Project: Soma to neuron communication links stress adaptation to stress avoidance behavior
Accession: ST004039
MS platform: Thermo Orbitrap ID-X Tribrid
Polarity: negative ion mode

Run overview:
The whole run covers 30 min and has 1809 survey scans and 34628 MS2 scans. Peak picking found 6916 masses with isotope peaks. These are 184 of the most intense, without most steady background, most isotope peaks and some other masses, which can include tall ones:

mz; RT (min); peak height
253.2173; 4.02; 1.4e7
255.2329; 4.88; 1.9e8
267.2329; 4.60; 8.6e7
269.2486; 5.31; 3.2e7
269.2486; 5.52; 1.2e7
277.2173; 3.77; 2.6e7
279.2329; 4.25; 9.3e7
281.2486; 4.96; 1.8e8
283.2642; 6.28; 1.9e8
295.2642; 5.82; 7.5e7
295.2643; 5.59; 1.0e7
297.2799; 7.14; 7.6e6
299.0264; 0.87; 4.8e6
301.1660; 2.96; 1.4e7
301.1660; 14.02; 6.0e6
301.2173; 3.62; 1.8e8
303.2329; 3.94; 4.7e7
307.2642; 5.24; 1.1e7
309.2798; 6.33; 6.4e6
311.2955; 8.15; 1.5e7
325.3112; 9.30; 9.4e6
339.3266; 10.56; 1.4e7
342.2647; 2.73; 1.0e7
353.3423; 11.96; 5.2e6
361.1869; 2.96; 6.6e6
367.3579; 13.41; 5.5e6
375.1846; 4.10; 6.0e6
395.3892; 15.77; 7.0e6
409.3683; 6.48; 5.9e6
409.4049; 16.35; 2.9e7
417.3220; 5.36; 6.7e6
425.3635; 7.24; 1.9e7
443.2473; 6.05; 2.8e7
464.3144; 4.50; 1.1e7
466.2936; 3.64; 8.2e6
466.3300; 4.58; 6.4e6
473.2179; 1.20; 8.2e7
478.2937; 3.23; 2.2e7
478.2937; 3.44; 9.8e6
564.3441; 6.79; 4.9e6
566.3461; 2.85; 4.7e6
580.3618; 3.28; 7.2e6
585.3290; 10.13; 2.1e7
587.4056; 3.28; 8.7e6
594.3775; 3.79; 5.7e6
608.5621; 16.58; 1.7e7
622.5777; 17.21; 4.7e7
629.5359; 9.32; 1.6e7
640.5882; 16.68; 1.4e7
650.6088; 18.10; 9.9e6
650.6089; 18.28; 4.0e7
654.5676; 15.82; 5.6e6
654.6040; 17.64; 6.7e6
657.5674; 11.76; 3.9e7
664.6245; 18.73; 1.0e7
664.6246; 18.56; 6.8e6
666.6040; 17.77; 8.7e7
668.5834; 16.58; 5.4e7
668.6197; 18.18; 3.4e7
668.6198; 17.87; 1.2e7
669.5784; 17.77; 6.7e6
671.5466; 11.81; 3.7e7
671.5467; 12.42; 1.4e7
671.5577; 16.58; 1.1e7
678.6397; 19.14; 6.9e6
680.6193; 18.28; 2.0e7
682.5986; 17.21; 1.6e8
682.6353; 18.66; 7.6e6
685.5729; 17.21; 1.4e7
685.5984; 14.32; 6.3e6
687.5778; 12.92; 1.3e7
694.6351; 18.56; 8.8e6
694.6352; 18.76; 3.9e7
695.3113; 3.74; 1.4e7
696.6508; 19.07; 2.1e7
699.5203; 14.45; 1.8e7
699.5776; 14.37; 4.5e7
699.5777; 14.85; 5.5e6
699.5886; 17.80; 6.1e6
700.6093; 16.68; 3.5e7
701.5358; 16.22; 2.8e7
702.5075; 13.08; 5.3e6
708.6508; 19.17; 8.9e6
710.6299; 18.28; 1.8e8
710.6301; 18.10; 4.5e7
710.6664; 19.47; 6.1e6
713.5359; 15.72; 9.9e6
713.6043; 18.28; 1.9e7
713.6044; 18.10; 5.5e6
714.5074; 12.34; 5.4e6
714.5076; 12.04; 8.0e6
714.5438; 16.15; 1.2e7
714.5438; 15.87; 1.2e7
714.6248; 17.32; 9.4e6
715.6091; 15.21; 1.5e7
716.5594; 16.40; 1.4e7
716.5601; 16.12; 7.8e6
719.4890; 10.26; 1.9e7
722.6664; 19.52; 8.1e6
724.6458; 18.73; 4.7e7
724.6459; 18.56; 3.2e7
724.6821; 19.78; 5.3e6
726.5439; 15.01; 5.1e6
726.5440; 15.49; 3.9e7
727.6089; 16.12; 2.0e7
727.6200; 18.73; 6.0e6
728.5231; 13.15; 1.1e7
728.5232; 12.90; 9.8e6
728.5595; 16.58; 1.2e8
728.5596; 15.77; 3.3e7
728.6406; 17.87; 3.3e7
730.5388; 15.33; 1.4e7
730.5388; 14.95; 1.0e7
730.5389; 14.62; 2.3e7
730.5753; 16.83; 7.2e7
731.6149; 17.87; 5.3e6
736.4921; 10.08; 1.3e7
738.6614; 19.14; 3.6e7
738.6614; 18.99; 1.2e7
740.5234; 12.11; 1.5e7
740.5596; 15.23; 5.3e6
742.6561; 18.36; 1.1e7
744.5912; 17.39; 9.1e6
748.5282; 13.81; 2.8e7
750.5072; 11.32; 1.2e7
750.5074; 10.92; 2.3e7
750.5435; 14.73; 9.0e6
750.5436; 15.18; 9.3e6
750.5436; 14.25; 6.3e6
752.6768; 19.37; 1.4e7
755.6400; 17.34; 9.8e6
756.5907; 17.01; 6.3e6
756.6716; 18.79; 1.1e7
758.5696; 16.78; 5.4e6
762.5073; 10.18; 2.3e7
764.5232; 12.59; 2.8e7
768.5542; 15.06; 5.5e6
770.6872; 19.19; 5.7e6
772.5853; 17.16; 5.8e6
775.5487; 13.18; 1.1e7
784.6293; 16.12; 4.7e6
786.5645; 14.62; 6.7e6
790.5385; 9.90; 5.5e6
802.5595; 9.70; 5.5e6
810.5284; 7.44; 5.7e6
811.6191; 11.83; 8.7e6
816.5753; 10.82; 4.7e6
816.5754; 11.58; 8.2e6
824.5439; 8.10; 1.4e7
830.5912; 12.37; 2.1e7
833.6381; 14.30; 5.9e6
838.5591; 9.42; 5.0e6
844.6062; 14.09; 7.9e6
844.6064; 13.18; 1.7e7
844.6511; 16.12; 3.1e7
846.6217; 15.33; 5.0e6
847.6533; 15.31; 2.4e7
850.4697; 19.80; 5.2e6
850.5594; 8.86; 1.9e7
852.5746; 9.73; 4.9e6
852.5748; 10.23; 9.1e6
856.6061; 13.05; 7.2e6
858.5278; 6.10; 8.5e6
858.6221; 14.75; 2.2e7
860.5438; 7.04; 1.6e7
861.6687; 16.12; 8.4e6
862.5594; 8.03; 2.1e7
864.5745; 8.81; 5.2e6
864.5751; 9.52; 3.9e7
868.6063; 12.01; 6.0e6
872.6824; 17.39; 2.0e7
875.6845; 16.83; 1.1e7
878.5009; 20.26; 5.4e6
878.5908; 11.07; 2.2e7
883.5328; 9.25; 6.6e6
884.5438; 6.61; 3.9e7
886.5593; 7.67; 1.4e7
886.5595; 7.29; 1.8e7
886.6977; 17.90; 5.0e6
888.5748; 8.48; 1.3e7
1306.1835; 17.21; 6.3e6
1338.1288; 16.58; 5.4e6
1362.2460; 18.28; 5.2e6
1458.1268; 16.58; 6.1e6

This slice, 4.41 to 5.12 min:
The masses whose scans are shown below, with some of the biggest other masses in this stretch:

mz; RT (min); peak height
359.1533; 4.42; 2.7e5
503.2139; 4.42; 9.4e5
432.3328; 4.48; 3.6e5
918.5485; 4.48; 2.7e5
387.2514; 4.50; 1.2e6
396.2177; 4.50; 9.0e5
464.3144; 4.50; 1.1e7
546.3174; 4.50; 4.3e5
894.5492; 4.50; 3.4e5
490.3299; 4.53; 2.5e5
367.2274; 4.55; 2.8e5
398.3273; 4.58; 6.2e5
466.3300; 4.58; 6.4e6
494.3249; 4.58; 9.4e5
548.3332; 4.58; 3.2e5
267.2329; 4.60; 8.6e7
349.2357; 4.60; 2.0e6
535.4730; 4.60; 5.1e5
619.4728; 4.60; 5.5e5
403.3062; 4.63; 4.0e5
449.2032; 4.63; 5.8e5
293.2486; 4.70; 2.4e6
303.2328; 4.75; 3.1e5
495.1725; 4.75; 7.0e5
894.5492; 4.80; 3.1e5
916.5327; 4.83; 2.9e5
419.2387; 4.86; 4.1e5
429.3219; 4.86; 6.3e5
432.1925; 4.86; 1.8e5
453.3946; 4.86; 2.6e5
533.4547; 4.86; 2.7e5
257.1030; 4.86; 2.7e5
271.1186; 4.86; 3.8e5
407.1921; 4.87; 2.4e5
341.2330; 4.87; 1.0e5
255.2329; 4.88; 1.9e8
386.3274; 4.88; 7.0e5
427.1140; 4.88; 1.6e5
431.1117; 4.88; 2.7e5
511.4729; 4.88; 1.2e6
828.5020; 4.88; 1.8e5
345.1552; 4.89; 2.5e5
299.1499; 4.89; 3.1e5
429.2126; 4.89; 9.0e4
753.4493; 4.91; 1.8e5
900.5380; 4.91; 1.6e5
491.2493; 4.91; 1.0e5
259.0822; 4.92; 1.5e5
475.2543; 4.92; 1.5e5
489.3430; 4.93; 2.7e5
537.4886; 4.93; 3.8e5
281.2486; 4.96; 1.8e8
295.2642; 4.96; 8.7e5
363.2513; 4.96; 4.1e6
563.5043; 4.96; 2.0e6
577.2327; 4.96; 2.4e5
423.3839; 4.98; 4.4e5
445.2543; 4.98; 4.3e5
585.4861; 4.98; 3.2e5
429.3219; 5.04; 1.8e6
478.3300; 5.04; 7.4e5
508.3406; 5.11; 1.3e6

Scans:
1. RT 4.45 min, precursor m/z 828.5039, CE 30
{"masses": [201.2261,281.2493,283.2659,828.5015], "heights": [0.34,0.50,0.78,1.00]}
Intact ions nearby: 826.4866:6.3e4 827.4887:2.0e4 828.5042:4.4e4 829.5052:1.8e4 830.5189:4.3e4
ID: Tentative composition C43H75NO12P-. This scan alone may not settle the call.

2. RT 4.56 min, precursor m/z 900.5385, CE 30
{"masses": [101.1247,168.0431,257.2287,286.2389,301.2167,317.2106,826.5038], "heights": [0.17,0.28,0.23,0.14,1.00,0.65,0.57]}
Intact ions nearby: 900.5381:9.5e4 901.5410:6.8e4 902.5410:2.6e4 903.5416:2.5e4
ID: Likely the lipid PC 40:10;O (C48H76NO9P, [M+CH3COO]-). (p = 0.83).
Fragment ions:
826.5038 = C47H73NO9P- (loss of C3H6O2)
301.2167 = C20H29O2-
286.2389 = C16H32NO3-
168.0431 = C4H11NO4P-

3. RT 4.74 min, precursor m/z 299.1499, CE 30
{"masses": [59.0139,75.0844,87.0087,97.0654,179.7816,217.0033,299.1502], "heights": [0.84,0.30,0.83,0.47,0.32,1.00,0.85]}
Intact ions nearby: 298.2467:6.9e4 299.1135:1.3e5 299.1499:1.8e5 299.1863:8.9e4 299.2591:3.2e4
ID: Tentative composition C15H23O6-. This scan alone may not settle the call. (p = 0.82) The spectrum may be mixed.
Fragment ions:
299.1502 = C15H23O6- (precursor)
97.0654 = C6H9O-
87.0087 = C3H3O3-
59.0139 = C2H3O2-

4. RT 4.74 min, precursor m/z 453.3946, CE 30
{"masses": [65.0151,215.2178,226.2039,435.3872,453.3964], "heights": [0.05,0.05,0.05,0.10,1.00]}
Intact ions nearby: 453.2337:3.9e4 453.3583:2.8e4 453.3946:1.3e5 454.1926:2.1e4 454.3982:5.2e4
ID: Composition C28H53O4-; not identified further. This scan alone may not settle the call. The spectrum may be mixed.

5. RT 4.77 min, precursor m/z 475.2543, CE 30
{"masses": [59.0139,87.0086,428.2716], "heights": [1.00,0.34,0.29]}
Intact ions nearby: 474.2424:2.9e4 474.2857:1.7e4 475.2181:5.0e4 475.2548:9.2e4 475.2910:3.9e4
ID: Composition C23H39O10-; not identified further. This scan alone may not settle the call. (p = 0.92) The spectrum may be mixed.
Fragment ions:
87.0086 = C3H3O3-
59.0139 = C2H3O2-

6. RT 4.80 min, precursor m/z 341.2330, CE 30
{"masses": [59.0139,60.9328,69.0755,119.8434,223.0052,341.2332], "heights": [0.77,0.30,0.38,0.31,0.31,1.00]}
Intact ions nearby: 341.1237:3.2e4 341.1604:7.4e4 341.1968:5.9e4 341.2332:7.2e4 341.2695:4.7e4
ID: Tentative composition C19H33O5-. The spectrum may be mixed.

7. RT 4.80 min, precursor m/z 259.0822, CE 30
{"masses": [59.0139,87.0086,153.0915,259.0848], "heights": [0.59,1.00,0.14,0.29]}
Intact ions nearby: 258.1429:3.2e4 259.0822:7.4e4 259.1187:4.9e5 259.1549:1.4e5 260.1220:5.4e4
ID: Ion C11H15O7-, likely [M-H]- of C11H16O7; structure open. (p = 0.82) The spectrum may be mixed.
Fragment ions:
259.0848 = C11H15O7- (precursor)
153.0915 = C9H13O2- (loss of C2H2O5)
87.0086 = C3H3O3- (loss of C8H12O4)
59.0139 = C2H3O2-

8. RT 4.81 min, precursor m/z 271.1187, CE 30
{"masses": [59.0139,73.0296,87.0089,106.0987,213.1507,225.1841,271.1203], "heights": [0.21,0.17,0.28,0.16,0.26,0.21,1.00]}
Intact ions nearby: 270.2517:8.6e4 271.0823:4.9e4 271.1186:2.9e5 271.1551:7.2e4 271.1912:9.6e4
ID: Tentative composition C13H19O6-. (p = 0.68).
Fragment ions:
271.1203 = C13H19O6- (precursor)
87.0089 = C3H3O3- (loss of C10H16O3)
73.0296 = C3H5O2- (loss of C10H14O4)
59.0139 = C2H3O2-

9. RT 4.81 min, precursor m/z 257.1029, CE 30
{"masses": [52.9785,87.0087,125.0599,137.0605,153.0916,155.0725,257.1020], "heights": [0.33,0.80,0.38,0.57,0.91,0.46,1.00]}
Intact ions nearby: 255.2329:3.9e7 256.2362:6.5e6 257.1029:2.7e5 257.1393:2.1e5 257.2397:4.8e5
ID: Composition C12H17O6-; not identified further. (p = 0.98).
Fragment ions:
257.1020 = C12H17O6- (precursor)
153.0916 = C9H13O2- (loss of C3H4O4)
137.0605 = C8H9O2- (loss of C4H8O4)
125.0599 = C7H9O2- (loss of C5H8O4)
87.0087 = C3H3O3- (loss of C9H14O3)

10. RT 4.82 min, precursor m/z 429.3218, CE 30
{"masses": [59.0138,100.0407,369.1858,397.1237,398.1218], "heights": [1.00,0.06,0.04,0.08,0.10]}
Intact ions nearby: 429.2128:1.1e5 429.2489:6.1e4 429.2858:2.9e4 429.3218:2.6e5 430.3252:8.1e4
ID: Tentative composition C24H45O6-. This scan alone may not settle the call. (p = 0.81).
Fragment ions:
59.0138 = C2H3O2-

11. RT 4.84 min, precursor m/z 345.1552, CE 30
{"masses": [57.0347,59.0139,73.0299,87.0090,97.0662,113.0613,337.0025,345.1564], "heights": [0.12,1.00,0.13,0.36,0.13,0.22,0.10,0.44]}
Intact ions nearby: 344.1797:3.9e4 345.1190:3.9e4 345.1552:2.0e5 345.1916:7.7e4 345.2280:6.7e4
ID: Composition C16H25O8-; not identified further. (p = 0.97).
Fragment ions:
345.1564 = C16H25O8- (precursor)
113.0613 = C6H9O2-
97.0662 = C6H9O-
87.0090 = C3H3O3-
73.0299 = C3H5O2-
59.0139 = C2H3O2-
57.0347 = C3H5O-

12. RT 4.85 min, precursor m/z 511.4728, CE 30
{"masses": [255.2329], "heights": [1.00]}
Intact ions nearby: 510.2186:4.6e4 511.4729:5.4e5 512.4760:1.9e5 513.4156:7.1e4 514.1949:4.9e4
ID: Composition C32H63O4-; not identified further. (p = 0.99).
Fragment ions:
255.2329 = C16H31O2-

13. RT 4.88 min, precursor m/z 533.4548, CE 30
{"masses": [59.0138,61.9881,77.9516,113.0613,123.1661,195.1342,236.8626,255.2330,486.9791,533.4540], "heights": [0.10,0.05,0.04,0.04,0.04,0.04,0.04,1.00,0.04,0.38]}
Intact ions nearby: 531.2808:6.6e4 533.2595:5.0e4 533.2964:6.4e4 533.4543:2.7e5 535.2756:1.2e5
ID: Composition C32H62NaO4-; not identified further. This ion alone may not settle the call. (p = 0.97).
Fragment ions:
533.4540 = C32H62NaO4- (precursor)
255.2330 = C16H31O2-
113.0613 = C6H9O2-
59.0138 = C2H3O2-

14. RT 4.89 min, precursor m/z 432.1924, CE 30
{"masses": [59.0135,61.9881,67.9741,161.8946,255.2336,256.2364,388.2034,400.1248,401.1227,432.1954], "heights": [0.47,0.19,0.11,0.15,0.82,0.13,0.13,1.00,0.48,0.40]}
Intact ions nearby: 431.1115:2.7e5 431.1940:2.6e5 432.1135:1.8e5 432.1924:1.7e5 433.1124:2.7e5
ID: Unassigned. The spectrum may be mixed.

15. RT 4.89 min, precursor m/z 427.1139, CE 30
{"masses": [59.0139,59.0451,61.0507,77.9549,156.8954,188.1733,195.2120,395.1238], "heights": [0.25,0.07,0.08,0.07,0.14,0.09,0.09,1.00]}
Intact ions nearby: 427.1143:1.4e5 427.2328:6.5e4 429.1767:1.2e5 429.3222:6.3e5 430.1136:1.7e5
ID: Ranked ion formulas (unconfirmed): C21H19N2O8- 0.16.

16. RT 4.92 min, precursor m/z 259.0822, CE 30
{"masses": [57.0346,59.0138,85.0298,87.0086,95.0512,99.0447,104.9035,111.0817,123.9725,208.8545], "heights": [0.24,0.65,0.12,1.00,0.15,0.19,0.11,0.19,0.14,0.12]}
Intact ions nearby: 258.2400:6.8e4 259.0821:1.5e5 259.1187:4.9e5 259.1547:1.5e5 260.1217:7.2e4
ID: Unknown. The spectrum may be mixed.

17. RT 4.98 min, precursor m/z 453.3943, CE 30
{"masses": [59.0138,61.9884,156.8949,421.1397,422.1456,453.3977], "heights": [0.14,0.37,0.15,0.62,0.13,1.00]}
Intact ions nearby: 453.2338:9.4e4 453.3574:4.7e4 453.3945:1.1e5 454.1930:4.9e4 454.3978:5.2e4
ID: Tentative composition C28H53O4-. This scan alone may not settle the call. Some main peaks are unassigned, so the spectrum may be mixed. The spectrum may be mixed.

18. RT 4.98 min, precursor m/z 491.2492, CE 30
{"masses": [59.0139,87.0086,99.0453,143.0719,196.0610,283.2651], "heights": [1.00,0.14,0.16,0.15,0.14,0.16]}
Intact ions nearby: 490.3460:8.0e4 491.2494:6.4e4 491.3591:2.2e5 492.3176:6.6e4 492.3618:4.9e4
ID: Tentative composition C23H39O11-. This scan alone may not settle the call. (p = 0.80) The spectrum may be mixed.
Fragment ions:
283.2651 = C18H35O2-
143.0719 = C7H11O3-
99.0453 = C5H7O2-
87.0086 = C3H3O3-
59.0139 = C2H3O2-

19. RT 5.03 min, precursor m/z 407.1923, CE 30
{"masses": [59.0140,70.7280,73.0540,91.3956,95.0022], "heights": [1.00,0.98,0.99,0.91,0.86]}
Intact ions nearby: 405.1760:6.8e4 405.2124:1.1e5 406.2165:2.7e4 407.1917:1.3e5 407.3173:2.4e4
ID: Tentative composition C18H31O10-. This scan alone may not settle the call. Some main peaks are unassigned, so the spectrum may be mixed.

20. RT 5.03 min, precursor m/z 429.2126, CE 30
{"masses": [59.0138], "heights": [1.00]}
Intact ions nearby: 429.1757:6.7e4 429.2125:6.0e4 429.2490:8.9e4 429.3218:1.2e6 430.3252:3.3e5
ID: Tentative composition C21H33O9-. (p = 0.66) The spectrum may be mixed.
Fragment ions:
59.0138 = C2H3O2-

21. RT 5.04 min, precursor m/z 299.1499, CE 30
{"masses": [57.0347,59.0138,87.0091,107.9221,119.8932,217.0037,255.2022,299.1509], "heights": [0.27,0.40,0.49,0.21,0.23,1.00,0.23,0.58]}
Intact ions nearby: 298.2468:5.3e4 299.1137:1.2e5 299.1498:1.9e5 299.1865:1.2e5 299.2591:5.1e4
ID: Tentative composition C15H23O6-. This scan alone may not settle the call. The spectrum may be mixed.

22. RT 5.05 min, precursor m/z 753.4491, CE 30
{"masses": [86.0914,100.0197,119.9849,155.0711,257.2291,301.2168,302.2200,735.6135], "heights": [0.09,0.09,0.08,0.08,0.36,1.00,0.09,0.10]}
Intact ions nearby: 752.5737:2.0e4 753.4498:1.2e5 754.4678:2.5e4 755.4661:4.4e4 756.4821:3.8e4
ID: [M-H]- of C44H67O8P; a weak lead is CCC=CCC=CCC=CCC=CCC=CCCCC(=O)OCC(COP(=O)(O)OC)OC(=O)CCCC=CCC=CCC=CCC=CCC=CCC or something close to it. (p = 0.67). Class: Glycerophospholipids. This scan alone may not settle the call.
Ranked candidates for C44H67O8P [M-H]-:
CCC=CCC=CCC=CCC=CCC=CCCCC(=O)OCC(COP(=O)(O)OC)OC(=O)CCCC=CCC=CCC=CCC=CCC=CCC (0.22)
something else (0.78)
Fragment ions:
301.2168 = C20H29O2-
155.0711 = C8H11O3-

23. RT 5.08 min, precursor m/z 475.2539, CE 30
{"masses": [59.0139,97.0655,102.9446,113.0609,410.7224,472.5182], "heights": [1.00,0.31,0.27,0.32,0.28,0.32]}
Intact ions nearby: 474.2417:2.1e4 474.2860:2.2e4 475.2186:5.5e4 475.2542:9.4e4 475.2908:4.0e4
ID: Composition C23H39O10-; not identified further. (p = 0.96).
Fragment ions:
113.0609 = C6H9O2-
97.0655 = C6H9O-
59.0139 = C2H3O2-

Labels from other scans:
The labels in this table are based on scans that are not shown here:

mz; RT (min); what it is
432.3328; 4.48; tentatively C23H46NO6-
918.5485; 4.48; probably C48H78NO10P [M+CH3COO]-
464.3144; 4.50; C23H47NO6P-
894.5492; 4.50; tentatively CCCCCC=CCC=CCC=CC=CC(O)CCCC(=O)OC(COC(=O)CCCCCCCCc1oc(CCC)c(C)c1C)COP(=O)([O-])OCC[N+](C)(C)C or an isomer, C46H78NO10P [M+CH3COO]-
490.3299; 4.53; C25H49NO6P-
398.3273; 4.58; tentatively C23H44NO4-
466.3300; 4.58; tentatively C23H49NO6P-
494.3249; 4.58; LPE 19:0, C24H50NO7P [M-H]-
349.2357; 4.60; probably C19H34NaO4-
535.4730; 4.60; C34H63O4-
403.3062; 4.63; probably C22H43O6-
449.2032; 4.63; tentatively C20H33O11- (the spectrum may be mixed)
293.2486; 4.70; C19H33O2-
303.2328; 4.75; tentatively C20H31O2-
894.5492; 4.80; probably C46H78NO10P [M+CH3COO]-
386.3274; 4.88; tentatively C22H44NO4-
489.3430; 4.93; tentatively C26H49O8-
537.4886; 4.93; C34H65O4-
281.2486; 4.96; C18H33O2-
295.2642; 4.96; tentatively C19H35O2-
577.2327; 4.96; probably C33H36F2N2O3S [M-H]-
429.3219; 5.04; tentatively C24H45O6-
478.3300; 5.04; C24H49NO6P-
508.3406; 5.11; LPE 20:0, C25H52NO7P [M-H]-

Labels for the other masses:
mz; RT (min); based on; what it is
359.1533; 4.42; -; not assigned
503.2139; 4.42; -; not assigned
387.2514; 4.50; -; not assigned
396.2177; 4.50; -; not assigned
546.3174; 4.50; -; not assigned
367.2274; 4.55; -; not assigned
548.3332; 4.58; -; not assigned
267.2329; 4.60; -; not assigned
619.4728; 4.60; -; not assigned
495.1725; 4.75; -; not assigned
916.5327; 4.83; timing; probably [M-H+CH3COONa]- of the molecule that gives 894.5492 (C46H78NO10P)
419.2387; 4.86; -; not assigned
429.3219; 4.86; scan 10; tentatively C24H45O6-
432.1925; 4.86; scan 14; not assigned
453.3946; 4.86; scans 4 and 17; probably C28H53O4- (the spectrum may be mixed)
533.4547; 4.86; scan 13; probably C32H62NaO4-
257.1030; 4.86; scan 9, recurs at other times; C12H17O6- (perhaps background, or a peak's tail)
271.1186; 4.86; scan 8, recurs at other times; tentatively C13H19O6- (perhaps background, or a peak's tail)
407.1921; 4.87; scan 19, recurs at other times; tentatively C18H31O10- (the spectrum may be mixed) (perhaps background, or a peak's tail)
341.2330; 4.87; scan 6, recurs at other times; tentatively C19H33O5- (the spectrum may be mixed) (perhaps background, or a peak's tail)
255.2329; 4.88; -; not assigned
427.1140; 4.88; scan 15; not assigned
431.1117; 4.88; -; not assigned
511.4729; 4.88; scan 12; C32H63O4-
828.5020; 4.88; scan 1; tentatively C43H75NO12P-
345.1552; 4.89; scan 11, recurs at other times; C16H25O8- (perhaps background, or a peak's tail)
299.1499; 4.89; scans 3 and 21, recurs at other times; tentatively C15H23O6- (the spectrum may be mixed) (perhaps background, or a peak's tail)
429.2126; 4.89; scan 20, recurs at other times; tentatively C21H33O9- (the spectrum may be mixed) (perhaps background, or a peak's tail)
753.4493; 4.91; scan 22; tentatively CCC=CCC=CCC=CCC=CCC=CCCCC(=O)OCC(COP(=O)(O)OC)OC(=O)CCCC=CCC=CCC=CCC=CCC=CCC or an isomer, C44H67O8P [M-H]-
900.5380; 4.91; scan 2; likely PC 40:10;O, C48H76NO9P [M+CH3COO]-
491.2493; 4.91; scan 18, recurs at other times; tentatively C23H39O11- (the spectrum may be mixed) (perhaps background, or a peak's tail)
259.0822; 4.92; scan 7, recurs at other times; probably C11H16O7 [M-H]- (the spectrum may be mixed) (perhaps background, or a peak's tail)
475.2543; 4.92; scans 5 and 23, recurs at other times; probably C23H39O10- (the spectrum may be mixed) (perhaps background, or a peak's tail)
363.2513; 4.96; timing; probably [M-H+CH3COONa]- of the molecule that gives 281.2486 (C18H34O2)
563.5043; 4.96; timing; probably [2M-H]- of the molecule that gives 281.2486 (C18H34O2)
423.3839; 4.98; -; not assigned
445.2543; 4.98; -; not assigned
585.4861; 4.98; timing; probably [2M+Na-2H]- of the molecule that gives 281.2486 (C18H34O2)

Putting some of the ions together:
- At 4.80 min, 2 masses probably come from one molecule, C46H78NO10P: 894.5492 [M+CH3COO]- and 916.5327 [M-H+CH3COONa]-.
- At 4.96 min, 4 masses probably come from one molecule, C18H34O2: 281.2486 [M-H]-, 363.2513 [M-H+CH3COONa]-, 563.5043 [2M-H]- and 585.4861 [2M+Na-2H]-.